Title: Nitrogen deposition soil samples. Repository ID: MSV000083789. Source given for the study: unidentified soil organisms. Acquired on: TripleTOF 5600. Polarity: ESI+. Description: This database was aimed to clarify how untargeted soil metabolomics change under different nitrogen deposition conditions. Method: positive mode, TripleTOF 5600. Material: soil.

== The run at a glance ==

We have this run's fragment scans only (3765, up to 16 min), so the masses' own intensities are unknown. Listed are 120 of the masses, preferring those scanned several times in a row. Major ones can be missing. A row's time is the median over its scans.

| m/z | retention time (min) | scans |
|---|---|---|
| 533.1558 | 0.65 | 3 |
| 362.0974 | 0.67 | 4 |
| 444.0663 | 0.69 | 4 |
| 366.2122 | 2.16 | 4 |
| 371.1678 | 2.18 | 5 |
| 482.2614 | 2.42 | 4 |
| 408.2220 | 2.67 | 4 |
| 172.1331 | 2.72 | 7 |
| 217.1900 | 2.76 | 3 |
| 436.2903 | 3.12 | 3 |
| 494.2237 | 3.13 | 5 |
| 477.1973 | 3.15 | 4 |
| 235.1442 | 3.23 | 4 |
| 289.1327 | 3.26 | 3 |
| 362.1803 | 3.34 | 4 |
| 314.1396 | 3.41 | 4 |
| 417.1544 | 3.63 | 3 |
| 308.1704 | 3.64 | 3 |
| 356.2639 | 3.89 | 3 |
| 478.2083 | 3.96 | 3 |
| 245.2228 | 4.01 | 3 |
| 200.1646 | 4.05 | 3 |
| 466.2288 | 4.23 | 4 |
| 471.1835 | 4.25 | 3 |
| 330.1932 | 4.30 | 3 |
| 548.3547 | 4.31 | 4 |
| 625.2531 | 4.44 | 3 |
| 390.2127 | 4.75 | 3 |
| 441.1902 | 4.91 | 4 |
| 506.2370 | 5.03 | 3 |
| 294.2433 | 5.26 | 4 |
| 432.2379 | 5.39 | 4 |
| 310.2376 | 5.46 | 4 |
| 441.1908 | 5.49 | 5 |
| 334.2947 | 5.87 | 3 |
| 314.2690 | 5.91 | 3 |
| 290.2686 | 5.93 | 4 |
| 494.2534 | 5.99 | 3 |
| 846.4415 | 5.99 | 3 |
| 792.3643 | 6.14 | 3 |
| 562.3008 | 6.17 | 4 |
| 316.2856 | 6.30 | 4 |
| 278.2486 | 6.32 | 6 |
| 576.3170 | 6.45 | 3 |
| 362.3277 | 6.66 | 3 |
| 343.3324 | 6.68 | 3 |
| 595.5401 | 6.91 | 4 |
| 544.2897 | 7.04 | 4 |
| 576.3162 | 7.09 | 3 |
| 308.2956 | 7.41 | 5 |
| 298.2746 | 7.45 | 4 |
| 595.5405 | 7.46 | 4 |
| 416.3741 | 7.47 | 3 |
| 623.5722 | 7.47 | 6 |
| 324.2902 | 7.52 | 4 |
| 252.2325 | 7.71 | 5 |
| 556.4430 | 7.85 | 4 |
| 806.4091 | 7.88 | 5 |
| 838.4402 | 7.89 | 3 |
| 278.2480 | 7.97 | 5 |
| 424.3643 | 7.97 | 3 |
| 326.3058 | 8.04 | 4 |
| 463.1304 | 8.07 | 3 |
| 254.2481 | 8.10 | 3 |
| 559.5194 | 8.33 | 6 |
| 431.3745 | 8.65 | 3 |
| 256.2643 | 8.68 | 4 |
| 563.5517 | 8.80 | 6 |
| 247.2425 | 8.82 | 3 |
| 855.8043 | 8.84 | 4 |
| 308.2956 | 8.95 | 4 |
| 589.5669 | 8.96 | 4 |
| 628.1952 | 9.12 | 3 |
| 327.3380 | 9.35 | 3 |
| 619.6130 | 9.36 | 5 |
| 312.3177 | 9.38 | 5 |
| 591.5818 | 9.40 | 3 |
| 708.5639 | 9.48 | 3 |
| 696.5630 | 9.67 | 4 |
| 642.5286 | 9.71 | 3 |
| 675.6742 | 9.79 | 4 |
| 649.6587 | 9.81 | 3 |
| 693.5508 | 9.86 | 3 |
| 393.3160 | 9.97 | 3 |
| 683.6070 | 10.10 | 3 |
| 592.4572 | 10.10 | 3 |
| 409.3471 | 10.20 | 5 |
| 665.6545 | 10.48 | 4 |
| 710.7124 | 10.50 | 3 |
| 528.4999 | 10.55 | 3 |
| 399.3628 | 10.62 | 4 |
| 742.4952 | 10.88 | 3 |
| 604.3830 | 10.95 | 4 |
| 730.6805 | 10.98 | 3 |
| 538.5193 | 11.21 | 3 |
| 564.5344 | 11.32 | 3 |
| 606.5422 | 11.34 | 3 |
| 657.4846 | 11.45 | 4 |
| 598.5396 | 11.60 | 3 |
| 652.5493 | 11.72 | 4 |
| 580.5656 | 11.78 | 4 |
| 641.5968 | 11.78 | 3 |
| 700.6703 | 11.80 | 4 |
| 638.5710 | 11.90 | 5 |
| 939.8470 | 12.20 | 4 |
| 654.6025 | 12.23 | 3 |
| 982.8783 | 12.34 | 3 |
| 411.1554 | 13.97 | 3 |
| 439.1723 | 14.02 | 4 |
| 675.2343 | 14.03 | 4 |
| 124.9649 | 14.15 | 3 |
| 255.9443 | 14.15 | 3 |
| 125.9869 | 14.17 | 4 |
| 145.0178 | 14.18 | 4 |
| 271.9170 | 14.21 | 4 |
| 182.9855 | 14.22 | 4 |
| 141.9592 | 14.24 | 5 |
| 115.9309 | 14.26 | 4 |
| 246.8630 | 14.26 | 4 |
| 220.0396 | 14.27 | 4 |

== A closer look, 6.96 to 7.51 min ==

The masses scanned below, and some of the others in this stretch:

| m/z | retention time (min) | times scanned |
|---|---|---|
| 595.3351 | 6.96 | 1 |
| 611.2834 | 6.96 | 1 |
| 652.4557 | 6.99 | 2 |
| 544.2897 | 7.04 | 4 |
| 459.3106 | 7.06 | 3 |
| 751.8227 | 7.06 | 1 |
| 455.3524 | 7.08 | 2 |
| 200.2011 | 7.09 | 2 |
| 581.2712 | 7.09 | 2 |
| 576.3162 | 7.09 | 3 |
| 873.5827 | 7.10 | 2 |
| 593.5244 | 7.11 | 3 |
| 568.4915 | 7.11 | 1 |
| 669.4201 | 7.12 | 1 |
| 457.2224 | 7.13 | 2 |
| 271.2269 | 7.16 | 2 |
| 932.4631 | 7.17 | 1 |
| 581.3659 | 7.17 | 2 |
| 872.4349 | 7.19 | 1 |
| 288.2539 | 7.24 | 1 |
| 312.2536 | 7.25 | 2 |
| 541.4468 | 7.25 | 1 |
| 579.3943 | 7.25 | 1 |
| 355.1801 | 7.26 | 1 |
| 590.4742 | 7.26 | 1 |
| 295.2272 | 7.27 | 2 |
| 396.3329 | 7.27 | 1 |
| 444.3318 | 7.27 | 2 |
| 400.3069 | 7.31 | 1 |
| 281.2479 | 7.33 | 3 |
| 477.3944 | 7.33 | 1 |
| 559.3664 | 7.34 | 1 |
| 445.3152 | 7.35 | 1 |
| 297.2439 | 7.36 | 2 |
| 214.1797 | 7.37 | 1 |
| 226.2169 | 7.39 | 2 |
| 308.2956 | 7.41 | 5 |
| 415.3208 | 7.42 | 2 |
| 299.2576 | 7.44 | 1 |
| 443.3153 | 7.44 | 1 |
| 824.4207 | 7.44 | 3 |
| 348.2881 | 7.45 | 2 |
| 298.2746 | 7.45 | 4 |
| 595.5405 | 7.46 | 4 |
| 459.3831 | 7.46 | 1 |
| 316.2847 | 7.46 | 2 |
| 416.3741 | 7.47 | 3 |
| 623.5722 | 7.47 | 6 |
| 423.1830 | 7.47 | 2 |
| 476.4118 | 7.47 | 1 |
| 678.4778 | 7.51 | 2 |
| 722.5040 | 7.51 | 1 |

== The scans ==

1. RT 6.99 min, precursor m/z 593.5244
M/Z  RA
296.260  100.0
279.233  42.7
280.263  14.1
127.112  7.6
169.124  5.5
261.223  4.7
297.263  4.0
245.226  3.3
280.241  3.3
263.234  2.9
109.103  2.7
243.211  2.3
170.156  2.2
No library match. Candidate ion formulas, none certain: C36H69N2O4+ 0.42. Low-mass fragments fit 169.124 C10H17O2+.

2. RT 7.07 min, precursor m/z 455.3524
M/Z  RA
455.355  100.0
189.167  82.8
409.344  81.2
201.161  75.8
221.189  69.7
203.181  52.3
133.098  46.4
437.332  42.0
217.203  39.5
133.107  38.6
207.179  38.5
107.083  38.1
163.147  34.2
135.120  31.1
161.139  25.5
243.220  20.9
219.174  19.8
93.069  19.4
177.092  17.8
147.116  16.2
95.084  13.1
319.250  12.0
Assigned product ions: 409.344 C29H45O+, 221.189 C15H25O+, 219.174 C15H23O+, 203.181 C15H23+, 163.147 C12H19+, 93.069 C7H9+. C30H47O3+; most likely C30H46O3 as [M+H]+. No structure assigned.

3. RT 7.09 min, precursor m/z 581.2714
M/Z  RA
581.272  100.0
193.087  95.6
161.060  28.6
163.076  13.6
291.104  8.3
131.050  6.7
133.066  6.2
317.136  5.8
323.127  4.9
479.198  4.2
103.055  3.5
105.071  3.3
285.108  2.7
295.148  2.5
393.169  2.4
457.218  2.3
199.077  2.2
Peaks explained: 193.087 C11H13O3+, 163.076 C10H11O2+, 161.060 C10H9O2+, 131.050 C9H7O+. Tentatively COc1cc(C(OC)C(COC(=O)CC(C)C)Oc2ccc(C=CCOC(=O)CC(C)C)cc2OC)ccc1O (C31H42O9, [M+Na]+). Likely class: Phenols.
Possible structures for C31H42O9 [M+Na]+ (probability): 0.53 COc1cc(C(OC)C(COC(=O)CC(C)C)Oc2ccc(C=CCOC(=O)CC(C)C)cc2OC)ccc1O; 0.47 none of these

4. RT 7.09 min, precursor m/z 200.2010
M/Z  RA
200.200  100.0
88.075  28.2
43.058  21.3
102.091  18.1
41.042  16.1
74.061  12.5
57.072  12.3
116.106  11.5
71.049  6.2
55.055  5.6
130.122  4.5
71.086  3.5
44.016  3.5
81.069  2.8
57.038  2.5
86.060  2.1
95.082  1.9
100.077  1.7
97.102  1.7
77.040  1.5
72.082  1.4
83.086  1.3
Assigned product ions: 102.091 C5H12NO+, 88.075 C4H10NO+, 74.061 C3H8NO+. Tentatively Dodecanamide, CCCCCCCCCCCC(N)=O or a related isomer (C12H25NO, [M+H]+).

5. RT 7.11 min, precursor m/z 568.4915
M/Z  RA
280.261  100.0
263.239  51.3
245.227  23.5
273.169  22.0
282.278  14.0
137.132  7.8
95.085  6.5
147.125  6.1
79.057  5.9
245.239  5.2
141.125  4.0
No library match. Candidate ion formulas, none certain: C34H66NO5+ 0.52. Assuming C34H66NO5+: peaks explained: 280.261 C18H34NO+, 273.169 C14H25O5+, 263.239 C18H31O+, 245.227 C18H29+.

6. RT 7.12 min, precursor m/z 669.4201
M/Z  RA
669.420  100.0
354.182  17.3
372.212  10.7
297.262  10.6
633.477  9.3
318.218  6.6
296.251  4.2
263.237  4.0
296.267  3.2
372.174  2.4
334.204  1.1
Tentatively Oxtoxynol-10, CC(C)(C)CC(C)(C)c1ccc(OCCOCCOCCOCCOCCOCCOCCOCCOCCOCCO)cc1 (C34H62O11, [M+Na]+). This ion alone may not settle the call.

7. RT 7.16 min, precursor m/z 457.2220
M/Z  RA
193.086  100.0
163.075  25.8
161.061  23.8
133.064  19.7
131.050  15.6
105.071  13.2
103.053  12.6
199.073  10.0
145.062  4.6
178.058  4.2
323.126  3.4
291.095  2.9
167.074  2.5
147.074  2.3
Fragments: 193.086 C11H13O3+, 163.075 C10H11O2+. Tentative composition C26H33O7+.

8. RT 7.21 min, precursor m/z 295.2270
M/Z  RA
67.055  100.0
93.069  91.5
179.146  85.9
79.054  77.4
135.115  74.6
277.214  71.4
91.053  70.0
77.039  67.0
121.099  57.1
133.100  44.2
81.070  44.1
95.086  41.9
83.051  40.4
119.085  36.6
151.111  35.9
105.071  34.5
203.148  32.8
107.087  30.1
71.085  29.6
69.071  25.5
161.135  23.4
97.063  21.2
Assigned ions: 93.069 C7H9+, 91.053 C7H7+, 79.054 C6H7+, 67.055 C5H7+. C18H31O3+; most likely C18H30O3 as [M+H]+. No structure assigned.

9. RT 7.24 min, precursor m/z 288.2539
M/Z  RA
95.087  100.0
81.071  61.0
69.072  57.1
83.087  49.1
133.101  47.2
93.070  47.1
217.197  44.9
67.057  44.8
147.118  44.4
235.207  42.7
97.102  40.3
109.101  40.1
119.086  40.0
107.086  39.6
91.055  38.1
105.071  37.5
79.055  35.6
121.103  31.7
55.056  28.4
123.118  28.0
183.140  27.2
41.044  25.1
The ion is C16H34NO3+. This ion alone may not settle the call.

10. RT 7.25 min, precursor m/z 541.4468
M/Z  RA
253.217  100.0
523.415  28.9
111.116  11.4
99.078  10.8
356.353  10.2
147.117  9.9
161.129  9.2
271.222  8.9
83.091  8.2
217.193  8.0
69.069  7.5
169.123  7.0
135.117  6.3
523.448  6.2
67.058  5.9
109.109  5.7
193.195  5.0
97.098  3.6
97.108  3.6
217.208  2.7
The ion is C32H61O6+. This ion alone may not settle the call.

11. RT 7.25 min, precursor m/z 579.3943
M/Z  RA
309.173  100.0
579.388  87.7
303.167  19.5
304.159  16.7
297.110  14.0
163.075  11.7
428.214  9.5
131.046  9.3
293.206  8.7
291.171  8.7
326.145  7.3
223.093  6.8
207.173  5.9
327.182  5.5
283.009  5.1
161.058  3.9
Tentatively Timosaponin a1, CC1CCC2(OC1)OC1CC3C4CCC5CC(OC6OC(CO)C(O)C(O)C6O)CCC5(C)C4CCC3(C)C1C2C or a related isomer (C33H54O8, [M+H]+). A better scan would help confirm this.
Possible structures for C33H54O8 [M+H]+ (probability): 0.17 Timosaponin a1, CC1CCC2(OC1)OC1CC3C4CCC5CC(OC6OC(CO)C(O)C(O)C6O)CCC5(C)C4CCC3(C)C1C2C; 0.03 CC1CCC2(OC1)OC1CC3C4CCC5CC(OC(O)C(O)=C(O)C(O)CCO)CCC5(C)C4CCC3(C)C1C2C; 0.80 none of these

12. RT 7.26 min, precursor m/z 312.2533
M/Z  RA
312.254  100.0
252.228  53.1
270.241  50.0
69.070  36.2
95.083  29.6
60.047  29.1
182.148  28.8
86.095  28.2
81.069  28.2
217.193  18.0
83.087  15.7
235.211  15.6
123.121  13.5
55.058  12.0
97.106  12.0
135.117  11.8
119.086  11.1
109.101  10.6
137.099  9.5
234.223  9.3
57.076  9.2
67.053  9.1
The ion is C18H34NO3+. A better scan would help confirm this.

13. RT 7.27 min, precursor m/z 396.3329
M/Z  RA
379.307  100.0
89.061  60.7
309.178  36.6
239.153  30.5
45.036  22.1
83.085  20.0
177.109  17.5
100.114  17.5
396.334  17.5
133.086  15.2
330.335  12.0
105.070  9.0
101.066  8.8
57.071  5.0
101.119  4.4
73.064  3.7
Assigned product ions: 379.307 C20H43O6+, 133.086 C6H13O3+, 105.070 C8H9+, 89.061 C4H9O2+, 83.085 C6H11+, 57.071 C4H9+. C20H46NO6+; most likely C20H42O6 as [M+NH4]+. No structure assigned. Likely class: Organooxygen compounds.
Possible structures for C20H42O6 [M+NH4]+ (probability): 0.45 2-[2-[2-[2-(2-decoxyethoxy)ethoxy]ethoxy]ethoxy]ethanol, CCCCCCCCCCOCCOCCOCCOCCOCCO; 0.07 CCCCCCC(C)CCOCCOCCOCCOCCOCCO; 0.06 CCC(C)CCCCCCOCCOCCOCCOCCOCCO; 0.05 CC(C)CCCC(C)CCOCCOCCOCCOCCOCCO; 0.03 CC(C)CCCCCCCOCCOCCOCCOCCOCCO; 0.34 none of these

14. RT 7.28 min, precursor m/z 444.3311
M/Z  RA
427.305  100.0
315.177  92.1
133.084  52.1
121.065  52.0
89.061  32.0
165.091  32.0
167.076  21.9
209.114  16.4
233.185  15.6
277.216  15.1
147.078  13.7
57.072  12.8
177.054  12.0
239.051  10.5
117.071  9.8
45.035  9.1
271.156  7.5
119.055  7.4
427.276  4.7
The ion is C24H46NO6+. A better scan would help confirm this.

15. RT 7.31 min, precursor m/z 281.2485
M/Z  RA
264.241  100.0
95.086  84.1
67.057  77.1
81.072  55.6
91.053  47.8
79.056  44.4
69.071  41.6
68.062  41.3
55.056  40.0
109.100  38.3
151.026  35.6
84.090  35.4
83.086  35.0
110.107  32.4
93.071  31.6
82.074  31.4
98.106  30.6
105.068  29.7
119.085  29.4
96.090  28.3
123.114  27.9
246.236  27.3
Fragments: 95.086 C7H11+, 91.053 C7H7+, 81.072 C6H9+, 79.056 C6H7+. The ion is C18H33O2+. Some main peaks are unassigned, so the spectrum may be mixed.

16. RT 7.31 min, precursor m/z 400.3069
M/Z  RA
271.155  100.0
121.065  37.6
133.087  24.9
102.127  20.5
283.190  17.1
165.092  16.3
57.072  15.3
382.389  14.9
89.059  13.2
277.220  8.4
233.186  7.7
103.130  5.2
Assigned ions: 271.155 C14H23O5+, 121.065 C8H9O+. The ion is C22H42NO5+. Likely class: Benzene and substituted derivatives.

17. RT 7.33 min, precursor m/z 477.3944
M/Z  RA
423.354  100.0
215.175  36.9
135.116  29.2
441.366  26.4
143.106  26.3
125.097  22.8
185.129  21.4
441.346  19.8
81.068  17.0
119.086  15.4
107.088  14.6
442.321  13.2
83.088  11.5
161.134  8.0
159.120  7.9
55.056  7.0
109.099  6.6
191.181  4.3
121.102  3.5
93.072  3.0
Fragments: 143.106 C8H15O2+, 135.116 C10H15+, 125.097 C8H13O+, 119.086 C9H11+. The ion is C30H53O4+.

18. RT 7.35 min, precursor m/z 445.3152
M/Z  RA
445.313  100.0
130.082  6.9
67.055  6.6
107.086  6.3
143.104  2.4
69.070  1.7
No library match. No confident formula. Low-mass fragments fit 69.070 C5H9+, 67.055 C5H7+.

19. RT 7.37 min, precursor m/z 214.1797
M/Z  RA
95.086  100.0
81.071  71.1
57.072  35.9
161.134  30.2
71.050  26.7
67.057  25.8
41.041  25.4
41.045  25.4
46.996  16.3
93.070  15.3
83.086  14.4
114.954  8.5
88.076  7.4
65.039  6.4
Fragment formulas: 95.086 C7H11+, 81.071 C6H9+. Tentative composition C12H24NO2+.

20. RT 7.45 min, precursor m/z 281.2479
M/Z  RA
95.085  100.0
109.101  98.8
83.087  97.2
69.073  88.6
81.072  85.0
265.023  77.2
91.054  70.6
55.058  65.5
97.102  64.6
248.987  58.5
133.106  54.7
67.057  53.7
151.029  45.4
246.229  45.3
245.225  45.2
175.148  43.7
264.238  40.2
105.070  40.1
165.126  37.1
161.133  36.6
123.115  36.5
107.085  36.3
Fragment formulas: 109.101 C8H13+, 95.085 C7H11+, 91.054 C7H7+, 83.087 C6H11+. The ion is C18H33O2+. Some main peaks are unassigned, so the spectrum may be mixed.

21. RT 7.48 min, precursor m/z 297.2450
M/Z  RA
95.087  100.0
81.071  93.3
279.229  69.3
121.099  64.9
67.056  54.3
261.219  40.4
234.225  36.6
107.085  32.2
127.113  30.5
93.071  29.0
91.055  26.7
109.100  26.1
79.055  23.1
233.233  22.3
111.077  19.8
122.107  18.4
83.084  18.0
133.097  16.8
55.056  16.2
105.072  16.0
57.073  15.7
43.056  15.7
Fragment formulas: 261.219 C18H29O+, 95.087 C7H11+, 81.071 C6H9+. Tentatively the lipid FA 18:1;O2 (C18H34O4, [M+H-H2O]+). Some main peaks are unassigned, so the spectrum may be mixed.

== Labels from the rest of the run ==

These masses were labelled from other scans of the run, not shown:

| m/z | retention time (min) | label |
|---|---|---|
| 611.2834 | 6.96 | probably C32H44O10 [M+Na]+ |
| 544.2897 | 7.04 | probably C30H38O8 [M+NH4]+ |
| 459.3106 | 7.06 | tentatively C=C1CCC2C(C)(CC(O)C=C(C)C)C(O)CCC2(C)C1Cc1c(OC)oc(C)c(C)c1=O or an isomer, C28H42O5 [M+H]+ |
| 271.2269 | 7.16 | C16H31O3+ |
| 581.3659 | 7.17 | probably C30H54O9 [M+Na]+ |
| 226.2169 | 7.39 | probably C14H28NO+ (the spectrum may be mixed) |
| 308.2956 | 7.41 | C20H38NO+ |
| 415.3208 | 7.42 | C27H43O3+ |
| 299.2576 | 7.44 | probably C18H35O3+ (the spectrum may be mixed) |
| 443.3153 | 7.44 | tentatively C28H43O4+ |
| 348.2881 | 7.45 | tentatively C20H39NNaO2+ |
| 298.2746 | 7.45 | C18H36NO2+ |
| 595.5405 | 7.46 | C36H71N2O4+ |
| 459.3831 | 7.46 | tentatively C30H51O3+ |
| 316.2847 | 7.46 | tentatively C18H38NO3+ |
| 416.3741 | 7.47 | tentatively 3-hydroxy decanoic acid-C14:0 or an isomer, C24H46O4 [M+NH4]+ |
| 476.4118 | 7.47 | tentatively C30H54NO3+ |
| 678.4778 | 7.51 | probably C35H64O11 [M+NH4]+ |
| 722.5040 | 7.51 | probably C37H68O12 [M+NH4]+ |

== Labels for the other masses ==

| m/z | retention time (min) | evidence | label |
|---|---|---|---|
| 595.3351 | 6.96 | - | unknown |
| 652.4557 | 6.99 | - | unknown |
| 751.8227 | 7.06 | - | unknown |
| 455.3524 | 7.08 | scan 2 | probably C30H46O3 [M+H]+ |
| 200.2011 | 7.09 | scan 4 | tentatively Dodecanamide or an isomer, C12H25NO [M+H]+, usually a lab contaminant |
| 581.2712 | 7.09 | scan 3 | tentatively COc1cc(C(OC)C(COC(=O)CC(C)C)Oc2ccc(C=CCOC(=O)CC(C)C)cc2OC)ccc1O, C31H42O9 [M+Na]+ |
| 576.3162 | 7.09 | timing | probably [M+NH4]+ of the molecule that gives 581.2712 (C31H42O9) |
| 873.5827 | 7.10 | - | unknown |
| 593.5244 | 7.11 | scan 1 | unknown |
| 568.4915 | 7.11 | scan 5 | unknown |
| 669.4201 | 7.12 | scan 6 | tentatively Oxtoxynol-10, C34H62O11 [M+Na]+, usually a lab contaminant |
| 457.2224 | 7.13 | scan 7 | tentatively C26H33O7+ |
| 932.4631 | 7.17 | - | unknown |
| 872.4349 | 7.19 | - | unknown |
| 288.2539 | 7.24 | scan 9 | probably C16H34NO3+ |
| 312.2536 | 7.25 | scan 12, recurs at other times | probably C18H34NO3+ (perhaps background, or a peak's tail) |
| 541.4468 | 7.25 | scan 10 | probably C32H61O6+ |
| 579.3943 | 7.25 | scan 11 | tentatively Timosaponin a1 or an isomer, C33H54O8 [M+H]+ |
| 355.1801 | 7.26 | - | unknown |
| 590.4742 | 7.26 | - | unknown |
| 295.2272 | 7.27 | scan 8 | probably C18H30O3 [M+H]+ |
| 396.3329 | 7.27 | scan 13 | probably C20H42O6 [M+NH4]+ |
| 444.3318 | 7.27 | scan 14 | probably C24H46NO6+ |
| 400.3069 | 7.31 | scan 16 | C22H42NO5+ |
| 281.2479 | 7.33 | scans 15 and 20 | probably C18H33O2+ (the spectrum may be mixed) |
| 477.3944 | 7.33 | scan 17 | probably C30H53O4+ |
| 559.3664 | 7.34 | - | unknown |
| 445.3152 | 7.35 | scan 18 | unknown |
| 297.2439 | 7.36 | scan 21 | tentatively FA 18:1;O2, C18H34O4 [M+H-H2O]+ (the spectrum may be mixed) |
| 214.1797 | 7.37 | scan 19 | tentatively C12H24NO2+ |
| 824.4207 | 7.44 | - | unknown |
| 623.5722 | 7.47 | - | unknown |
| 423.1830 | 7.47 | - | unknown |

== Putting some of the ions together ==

- At 7.09 min, 2 masses probably come from one molecule, tentatively COc1cc(C(OC)C(COC(=O)CC(C)C)Oc2ccc(C=CCOC(=O)CC(C)C)cc2OC)ccc1O (C31H42O9): 581.2712 [M+Na]+ and 576.3162 [M+NH4]+.